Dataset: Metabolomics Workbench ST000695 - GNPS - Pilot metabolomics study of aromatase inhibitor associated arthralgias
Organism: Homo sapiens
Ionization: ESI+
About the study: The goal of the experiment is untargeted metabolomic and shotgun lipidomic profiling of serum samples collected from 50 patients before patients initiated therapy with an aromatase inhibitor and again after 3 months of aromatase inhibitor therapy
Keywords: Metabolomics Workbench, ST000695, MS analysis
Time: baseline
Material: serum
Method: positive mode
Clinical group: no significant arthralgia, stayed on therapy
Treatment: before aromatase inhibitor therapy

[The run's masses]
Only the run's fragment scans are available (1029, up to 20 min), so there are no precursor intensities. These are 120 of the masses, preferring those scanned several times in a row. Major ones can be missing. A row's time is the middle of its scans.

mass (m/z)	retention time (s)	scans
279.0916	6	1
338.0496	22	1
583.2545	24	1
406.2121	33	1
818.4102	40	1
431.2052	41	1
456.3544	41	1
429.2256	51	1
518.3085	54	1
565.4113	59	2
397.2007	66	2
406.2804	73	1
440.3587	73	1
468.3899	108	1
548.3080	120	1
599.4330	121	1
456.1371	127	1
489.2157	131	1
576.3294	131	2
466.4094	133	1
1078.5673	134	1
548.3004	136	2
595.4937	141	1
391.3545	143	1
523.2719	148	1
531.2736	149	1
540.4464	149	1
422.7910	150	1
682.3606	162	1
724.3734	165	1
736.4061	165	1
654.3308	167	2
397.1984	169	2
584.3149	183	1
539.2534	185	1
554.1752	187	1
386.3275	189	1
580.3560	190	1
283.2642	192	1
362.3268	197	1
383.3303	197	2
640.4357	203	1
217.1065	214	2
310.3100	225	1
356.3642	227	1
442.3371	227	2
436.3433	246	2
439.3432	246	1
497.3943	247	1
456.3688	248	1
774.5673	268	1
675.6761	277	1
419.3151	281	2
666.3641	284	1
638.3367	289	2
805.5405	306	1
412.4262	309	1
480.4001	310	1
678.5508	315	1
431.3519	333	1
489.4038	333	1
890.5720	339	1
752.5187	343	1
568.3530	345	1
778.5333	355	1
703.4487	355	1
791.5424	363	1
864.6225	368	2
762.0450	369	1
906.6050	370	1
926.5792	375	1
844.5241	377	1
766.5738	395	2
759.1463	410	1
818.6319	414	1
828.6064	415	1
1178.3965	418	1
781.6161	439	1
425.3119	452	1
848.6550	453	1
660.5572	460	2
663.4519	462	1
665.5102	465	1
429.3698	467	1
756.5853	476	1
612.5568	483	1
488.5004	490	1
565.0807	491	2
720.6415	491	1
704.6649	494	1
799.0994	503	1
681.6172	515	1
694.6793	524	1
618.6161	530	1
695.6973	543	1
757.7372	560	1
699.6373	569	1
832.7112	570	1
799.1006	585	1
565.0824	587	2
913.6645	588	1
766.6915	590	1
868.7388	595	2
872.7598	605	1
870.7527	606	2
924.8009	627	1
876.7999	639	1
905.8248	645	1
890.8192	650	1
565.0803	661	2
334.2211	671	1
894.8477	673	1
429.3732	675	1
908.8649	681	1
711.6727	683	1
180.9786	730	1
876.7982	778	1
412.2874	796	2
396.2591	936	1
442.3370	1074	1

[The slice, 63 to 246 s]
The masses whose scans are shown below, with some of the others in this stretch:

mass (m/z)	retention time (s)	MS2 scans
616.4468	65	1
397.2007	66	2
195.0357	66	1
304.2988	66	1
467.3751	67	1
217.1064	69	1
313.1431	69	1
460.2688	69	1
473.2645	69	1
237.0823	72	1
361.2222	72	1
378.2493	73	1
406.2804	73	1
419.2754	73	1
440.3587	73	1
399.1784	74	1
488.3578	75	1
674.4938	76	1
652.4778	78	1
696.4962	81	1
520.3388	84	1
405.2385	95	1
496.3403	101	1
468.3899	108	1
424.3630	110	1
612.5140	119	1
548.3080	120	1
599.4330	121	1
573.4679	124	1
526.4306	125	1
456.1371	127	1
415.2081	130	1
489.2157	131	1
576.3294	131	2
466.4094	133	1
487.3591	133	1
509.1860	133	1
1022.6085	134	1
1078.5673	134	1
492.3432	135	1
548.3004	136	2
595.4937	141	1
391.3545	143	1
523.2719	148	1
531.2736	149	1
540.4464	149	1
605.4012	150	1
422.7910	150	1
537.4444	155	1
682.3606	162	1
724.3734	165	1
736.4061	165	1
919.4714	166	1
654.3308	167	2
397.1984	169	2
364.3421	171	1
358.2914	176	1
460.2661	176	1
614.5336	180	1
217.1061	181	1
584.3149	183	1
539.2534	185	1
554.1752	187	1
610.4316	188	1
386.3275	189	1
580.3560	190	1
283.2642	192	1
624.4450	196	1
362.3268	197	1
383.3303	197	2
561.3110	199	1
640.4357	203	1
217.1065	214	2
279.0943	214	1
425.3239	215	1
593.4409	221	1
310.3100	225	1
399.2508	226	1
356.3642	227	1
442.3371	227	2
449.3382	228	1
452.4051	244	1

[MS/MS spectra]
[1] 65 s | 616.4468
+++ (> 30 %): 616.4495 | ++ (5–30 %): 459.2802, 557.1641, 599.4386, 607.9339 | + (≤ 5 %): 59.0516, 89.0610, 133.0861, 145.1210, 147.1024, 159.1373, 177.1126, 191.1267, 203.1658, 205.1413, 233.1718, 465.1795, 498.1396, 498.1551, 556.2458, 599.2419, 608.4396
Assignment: Low-mass fragments fit 147.1024 C7H15O3+, 89.0610 C4H9O2+. Commonly read as 89.0610 (polyethylene glycol unit), though other structures fit.

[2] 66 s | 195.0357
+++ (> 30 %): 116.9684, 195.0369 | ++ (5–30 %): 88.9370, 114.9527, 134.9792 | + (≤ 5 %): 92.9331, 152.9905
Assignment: Likely inorganic or metal-containing ion.

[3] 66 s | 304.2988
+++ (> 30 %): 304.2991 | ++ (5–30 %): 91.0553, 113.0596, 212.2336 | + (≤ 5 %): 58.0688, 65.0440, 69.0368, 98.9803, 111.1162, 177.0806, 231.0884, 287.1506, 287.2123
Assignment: Composition C21H38N+; not identified further. This scan alone may not settle the call.

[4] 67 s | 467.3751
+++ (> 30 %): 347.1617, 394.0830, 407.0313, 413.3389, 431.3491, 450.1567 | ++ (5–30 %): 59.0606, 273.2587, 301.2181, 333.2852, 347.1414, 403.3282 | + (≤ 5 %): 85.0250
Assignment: Ion formula probably C28H51O5+. This scan alone may not settle the call.

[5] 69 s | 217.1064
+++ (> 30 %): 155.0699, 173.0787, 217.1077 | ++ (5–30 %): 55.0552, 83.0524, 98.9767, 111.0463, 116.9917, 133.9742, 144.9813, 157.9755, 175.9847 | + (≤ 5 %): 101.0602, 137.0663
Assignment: Ion formula probably C10H17O5+. May be an in-source fragment.

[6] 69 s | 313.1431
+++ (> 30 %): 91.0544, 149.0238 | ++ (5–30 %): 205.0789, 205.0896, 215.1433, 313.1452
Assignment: [M+H]+ of C19H20O4; probably Benzyl butyl phthalate, CCCCOC(=O)c1ccccc1C(=O)OCc1ccccc1 or a near isomer. Class: Benzene and substituted derivatives.
Assigned peaks:
  91.0544: C7H7+
  149.0238: C8H5O3+
  215.1433: C15H19O+ (loss of C4H2O3)
  313.1452: C19H21O4+ precursor
Possible structures for C19H20O4 [M+H]+ (probability):
  Benzyl butyl phthalate, CCCCOC(=O)c1ccccc1C(=O)OCc1ccccc1 47%
  something else 53%

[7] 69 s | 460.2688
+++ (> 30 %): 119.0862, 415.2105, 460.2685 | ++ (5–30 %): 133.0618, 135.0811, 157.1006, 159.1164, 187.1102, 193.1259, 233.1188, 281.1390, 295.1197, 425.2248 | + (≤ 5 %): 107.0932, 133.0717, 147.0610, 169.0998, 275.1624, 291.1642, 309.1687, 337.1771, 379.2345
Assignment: Likely formula C26H34O6 ([M+NH4]+, ion C26H38NO6+). This scan alone may not settle the call.
Assigned peaks:
  119.0862: C9H11+
  135.0811: C9H11O+
  157.1006: C12H13+
  159.1164: C12H15+
  233.1188: C14H17O3+
  281.1390: C15H21O5+
  295.1197: C15H19O6+
  309.1687: C17H25O5+
  415.2105: C24H31O6+ (loss of C2H7N)
  460.2685: C26H38NO6+ precursor

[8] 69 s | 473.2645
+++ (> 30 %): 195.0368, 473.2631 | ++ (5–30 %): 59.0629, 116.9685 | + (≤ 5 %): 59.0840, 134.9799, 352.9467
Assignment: Composition C22H43NaO7P+; not identified further. Another ion of the same compound would help confirm this.

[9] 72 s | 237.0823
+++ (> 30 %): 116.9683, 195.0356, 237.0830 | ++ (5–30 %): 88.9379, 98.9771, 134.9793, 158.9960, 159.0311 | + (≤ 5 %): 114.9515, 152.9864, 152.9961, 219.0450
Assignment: Likely inorganic or metal-containing ion.

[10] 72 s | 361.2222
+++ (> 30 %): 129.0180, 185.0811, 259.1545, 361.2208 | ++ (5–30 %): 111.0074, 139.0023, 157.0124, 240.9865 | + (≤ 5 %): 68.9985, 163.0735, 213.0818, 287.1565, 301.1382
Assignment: C18H32O7, seen as [M+H]+. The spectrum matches Tributyl citrate, CCCCOC(=O)CC(O)(CC(=O)OCCCC)C(=O)OCCCC (MSI level 2).
Assigned peaks:
  111.0074: C5H3O3+
  129.0180: C5H5O4+
  157.0124: C6H5O5+
  185.0811: C9H13O4+
  259.1545: C13H23O5+
  361.2208: C18H33O7+ precursor

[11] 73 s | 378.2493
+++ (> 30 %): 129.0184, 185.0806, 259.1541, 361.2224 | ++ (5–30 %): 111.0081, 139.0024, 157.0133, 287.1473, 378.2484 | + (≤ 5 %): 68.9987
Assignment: Elutes with scan 10, and the two masses fit one molecule, C18H32O7, as [M+H]+ there and [M+NH4]+ here. Likely Tributyl citrate, CCCCOC(=O)CC(O)(CC(=O)OCCCC)C(=O)OCCCC (C18H32O7, [M+NH4]+). Class: Carboxylic acids and derivatives.
Assigned peaks:
  111.0081: C5H3O3+
  129.0184: C5H5O4+
  157.0133: C6H5O5+
  185.0806: C9H13O4+
  259.1541: C13H23O5+
  361.2224: C18H33O7+ (loss of NH3)
  378.2484: C18H36NO7+ precursor
Possible structures for C18H32O7 [M+NH4]+ (probability):
  Tributyl citrate, CCCCOC(=O)CC(O)(CC(=O)OCCCC)C(=O)OCCCC 72%
  dibutyl 2-(1-butylperoxyethenyl)-2-hydroxybutanedioate, C=C(OOCCCC)C(O)(CC(=O)OCCCC)C(=O)OCCCC 8%
  tris(2-methylpropyl) 2-hydroxypropane-1,2,3-tricarboxylate, CC(C)COC(=O)CC(O)(CC(=O)OCC(C)C)C(=O)OCC(C)C 7%
  CCCCOC(=O)CC(O)(CC(=O)OCC(C)C)C(=O)OCCCC 4%
  tributyl 1-hydroxypropane-1,2,3-tricarboxylate, CCCCOC(=O)CC(C(=O)OCCCC)C(O)C(=O)OCCCC 3%
  something else 6%

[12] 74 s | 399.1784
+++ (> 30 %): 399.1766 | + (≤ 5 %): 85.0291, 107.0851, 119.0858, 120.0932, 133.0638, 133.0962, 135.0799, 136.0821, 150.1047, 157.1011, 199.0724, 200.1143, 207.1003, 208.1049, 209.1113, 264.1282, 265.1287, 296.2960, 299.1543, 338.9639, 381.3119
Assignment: Appears at about the same time as scan 10, and the two masses fit one molecule, C18H32O7, as [M+H]+ there and [M+K]+ here. The ion is then C18H32KO7+.

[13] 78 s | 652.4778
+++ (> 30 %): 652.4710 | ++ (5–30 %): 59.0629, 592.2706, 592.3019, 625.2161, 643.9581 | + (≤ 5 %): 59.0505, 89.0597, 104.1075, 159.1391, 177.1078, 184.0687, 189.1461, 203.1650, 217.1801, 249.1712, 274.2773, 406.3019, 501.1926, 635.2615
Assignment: Low-mass fragments fit 159.1391 C9H19O2+, 104.1075 C5H14NO+, 59.0505 C3H7O+.

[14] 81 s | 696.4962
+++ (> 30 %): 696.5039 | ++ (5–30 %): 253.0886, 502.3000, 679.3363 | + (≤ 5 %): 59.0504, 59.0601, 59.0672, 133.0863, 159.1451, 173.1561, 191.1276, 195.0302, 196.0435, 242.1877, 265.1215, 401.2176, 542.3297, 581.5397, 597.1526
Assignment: Low-mass fragments fit 59.0601 C2H7N2+, 59.0504 C3H7O+.

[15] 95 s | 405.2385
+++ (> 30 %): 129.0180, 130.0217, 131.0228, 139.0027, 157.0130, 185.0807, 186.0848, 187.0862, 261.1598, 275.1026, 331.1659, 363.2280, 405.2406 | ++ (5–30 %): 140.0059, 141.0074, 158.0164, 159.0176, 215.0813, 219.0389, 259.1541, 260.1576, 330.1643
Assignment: Losses from the precursor: C2H2O to 363.2280.

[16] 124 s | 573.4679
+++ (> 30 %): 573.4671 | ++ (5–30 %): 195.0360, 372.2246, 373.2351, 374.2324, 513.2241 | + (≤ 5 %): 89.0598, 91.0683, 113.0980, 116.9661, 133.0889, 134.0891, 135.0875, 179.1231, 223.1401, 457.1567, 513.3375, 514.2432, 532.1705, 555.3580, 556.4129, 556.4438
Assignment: Losses from the precursor: NH3 to 556.4438. Low-mass fragments fit 89.0598 C4H9O2+. Commonly read as 89.0598 (polyethylene glycol unit), though other structures fit.

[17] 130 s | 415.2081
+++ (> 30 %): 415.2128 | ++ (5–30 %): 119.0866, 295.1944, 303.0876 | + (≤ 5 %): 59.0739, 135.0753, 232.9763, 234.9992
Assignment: Ion formula probably C22H32NaO6+.

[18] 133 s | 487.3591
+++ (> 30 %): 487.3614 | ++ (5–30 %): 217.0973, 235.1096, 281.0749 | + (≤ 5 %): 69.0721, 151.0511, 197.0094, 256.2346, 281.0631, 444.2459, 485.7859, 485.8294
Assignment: Composition C25H52NaO7+; not identified further. Another ion of the same compound would help confirm this.

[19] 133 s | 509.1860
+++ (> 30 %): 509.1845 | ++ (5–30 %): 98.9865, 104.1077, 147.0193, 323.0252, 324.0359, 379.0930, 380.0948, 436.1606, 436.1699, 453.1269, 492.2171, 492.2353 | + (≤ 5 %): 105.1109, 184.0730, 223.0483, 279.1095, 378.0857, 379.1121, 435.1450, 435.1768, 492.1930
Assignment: Losses from the precursor: C4H8 to 453.1269. Low-mass fragments fit 104.1077 C5H14NO+. Commonly read as 104.1077 (choline), though other structures fit.

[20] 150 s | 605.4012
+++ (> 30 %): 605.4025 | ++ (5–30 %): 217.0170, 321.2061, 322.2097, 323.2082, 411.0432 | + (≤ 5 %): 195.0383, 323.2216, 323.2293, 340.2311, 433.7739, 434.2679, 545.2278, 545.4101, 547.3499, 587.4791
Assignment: Ion formula probably C30H62KO9+. Another ion of the same compound would help confirm this.

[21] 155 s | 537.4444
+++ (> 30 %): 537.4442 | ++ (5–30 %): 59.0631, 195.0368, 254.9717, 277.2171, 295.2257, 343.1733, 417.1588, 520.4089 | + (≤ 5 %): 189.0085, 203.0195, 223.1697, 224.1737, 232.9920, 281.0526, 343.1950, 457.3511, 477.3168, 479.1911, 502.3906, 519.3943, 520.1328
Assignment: Ion formula probably C28H61N2O7+. Another ion of the same compound would help confirm this.

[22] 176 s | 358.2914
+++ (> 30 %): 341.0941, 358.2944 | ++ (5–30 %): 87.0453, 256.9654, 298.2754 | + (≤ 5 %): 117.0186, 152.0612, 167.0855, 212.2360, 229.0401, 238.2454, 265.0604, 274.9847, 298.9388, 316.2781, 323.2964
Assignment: Ion formula probably C20H40NO4+.

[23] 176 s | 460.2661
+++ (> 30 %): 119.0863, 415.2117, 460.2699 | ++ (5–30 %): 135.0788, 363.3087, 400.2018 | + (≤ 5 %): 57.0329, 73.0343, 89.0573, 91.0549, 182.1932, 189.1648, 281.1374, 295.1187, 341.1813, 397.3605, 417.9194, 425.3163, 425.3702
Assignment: Losses from the precursor: C2H7N to 415.2117. Low-mass fragments fit 119.0863 C9H11+.

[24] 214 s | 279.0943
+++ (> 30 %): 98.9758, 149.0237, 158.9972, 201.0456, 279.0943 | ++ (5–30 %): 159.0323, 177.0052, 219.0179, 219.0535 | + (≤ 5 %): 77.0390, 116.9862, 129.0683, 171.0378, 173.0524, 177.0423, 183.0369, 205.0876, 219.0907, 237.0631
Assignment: Composition C18H16OP+; not identified further. Much of the strong signal is not assigned to this ion.

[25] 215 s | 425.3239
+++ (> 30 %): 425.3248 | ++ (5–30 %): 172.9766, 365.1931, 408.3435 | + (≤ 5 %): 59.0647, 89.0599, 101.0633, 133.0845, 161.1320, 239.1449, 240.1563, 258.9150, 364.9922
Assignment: Ion formula probably C23H46NaO5+. Another ion of the same compound would help confirm this.

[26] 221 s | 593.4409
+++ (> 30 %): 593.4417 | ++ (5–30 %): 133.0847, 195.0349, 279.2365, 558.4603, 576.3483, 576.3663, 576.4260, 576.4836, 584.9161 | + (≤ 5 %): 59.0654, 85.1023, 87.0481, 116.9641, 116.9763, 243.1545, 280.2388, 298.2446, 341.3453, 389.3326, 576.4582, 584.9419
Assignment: Ion formula probably C35H61O7+. This scan alone may not settle the call.

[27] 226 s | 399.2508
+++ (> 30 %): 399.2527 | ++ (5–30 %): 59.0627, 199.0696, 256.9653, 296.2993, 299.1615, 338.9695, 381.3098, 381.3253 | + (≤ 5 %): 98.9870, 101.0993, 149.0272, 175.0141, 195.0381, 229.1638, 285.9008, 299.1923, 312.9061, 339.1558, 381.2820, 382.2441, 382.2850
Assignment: Ion formula probably C18H40O7P+. The call may need more than this one scan.

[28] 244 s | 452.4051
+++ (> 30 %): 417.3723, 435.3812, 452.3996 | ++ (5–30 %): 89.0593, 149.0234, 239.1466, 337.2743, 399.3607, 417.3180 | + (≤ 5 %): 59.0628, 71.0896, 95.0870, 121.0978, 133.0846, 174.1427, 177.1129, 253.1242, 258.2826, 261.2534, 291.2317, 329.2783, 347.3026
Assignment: Losses from the precursor: NH3 to 435.3812. Low-mass fragments fit 89.0593 C4H9O2+.

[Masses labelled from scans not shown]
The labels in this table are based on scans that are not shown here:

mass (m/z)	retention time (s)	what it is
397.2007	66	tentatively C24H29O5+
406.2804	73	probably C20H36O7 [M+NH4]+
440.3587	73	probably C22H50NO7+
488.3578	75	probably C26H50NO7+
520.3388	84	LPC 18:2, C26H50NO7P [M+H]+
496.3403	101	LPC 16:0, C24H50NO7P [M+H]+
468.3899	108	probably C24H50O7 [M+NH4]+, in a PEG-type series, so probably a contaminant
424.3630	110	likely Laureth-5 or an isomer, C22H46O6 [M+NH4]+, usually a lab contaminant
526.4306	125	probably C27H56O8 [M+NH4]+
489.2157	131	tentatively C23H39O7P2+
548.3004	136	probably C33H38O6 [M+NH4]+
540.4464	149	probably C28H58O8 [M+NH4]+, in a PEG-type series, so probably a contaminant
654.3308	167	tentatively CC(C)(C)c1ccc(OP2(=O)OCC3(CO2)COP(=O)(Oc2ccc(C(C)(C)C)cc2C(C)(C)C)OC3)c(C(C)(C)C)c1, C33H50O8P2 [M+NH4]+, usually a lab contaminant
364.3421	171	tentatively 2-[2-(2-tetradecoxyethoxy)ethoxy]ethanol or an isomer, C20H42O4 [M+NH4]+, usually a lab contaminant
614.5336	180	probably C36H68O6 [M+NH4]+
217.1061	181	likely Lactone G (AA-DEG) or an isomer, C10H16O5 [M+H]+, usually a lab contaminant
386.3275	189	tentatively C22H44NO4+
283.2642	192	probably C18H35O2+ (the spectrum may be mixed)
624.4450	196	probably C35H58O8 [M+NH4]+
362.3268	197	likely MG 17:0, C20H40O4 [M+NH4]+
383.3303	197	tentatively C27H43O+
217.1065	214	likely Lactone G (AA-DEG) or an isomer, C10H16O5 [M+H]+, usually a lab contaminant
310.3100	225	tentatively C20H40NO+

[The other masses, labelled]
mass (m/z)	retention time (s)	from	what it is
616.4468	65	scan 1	unknown
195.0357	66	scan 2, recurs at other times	probably an inorganic or metal-containing ion (perhaps background, or a peak's tail)
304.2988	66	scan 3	probably C21H38N+
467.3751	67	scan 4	tentatively C28H51O5+
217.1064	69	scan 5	tentatively C10H17O5+
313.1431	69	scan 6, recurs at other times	likely Benzyl butyl phthalate or an isomer, C19H20O4 [M+H]+, usually a lab contaminant (perhaps background, or a peak's tail)
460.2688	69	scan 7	probably C26H34O6 [M+NH4]+
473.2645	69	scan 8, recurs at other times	probably C22H43NaO7P+ (perhaps background, or a peak's tail)
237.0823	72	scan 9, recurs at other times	probably an inorganic or metal-containing ion (perhaps background, or a peak's tail)
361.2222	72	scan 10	putatively Tributyl citrate, C18H32O7 [M+H]+, usually a lab contaminant
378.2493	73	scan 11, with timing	probably [M+NH4]+ of the molecule that gives 361.2222 (putatively Tributyl citrate), usually a lab contaminant
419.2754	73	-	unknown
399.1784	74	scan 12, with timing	probably [M+K]+ of the molecule that gives 361.2222 (putatively Tributyl citrate), usually a lab contaminant
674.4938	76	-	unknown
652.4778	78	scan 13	unknown
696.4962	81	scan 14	unknown
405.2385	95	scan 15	unknown
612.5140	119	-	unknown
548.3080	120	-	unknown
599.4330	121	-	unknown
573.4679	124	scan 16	unknown
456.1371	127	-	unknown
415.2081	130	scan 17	tentatively C22H32NaO6+
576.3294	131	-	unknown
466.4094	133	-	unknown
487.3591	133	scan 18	probably C25H52NaO7+
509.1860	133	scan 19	unknown
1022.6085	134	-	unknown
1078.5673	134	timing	probably [2M+NH4]+ of the molecule that gives 548.3004 (C33H38O6)
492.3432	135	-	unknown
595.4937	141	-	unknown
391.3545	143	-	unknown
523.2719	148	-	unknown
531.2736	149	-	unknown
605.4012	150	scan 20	tentatively C30H62KO9+
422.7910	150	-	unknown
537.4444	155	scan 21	tentatively C28H61N2O7+
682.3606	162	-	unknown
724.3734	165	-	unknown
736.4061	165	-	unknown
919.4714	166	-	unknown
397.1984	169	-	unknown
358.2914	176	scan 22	tentatively C20H40NO4+
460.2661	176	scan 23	unknown
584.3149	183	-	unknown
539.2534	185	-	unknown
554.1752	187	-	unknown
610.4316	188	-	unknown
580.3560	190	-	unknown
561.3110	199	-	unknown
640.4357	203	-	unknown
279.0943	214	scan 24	probably C18H16OP+ (the spectrum may be mixed)
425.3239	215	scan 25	tentatively C23H46NaO5+
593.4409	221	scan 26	tentatively C35H61O7+
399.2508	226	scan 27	tentatively C18H40O7P+
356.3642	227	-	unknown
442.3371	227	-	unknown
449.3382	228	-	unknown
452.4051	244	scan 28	unknown

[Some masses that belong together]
- At 72 s, 3 masses probably come from one molecule, putatively Tributyl citrate (C18H32O7), usually a lab contaminant: 361.2222 [M+H]+, 378.2493 [M+NH4]+ and 399.1784 [M+K]+.
- At 136 s, 2 masses probably come from one molecule, C33H38O6: 548.3004 [M+NH4]+ and 1078.5673 [2M+NH4]+.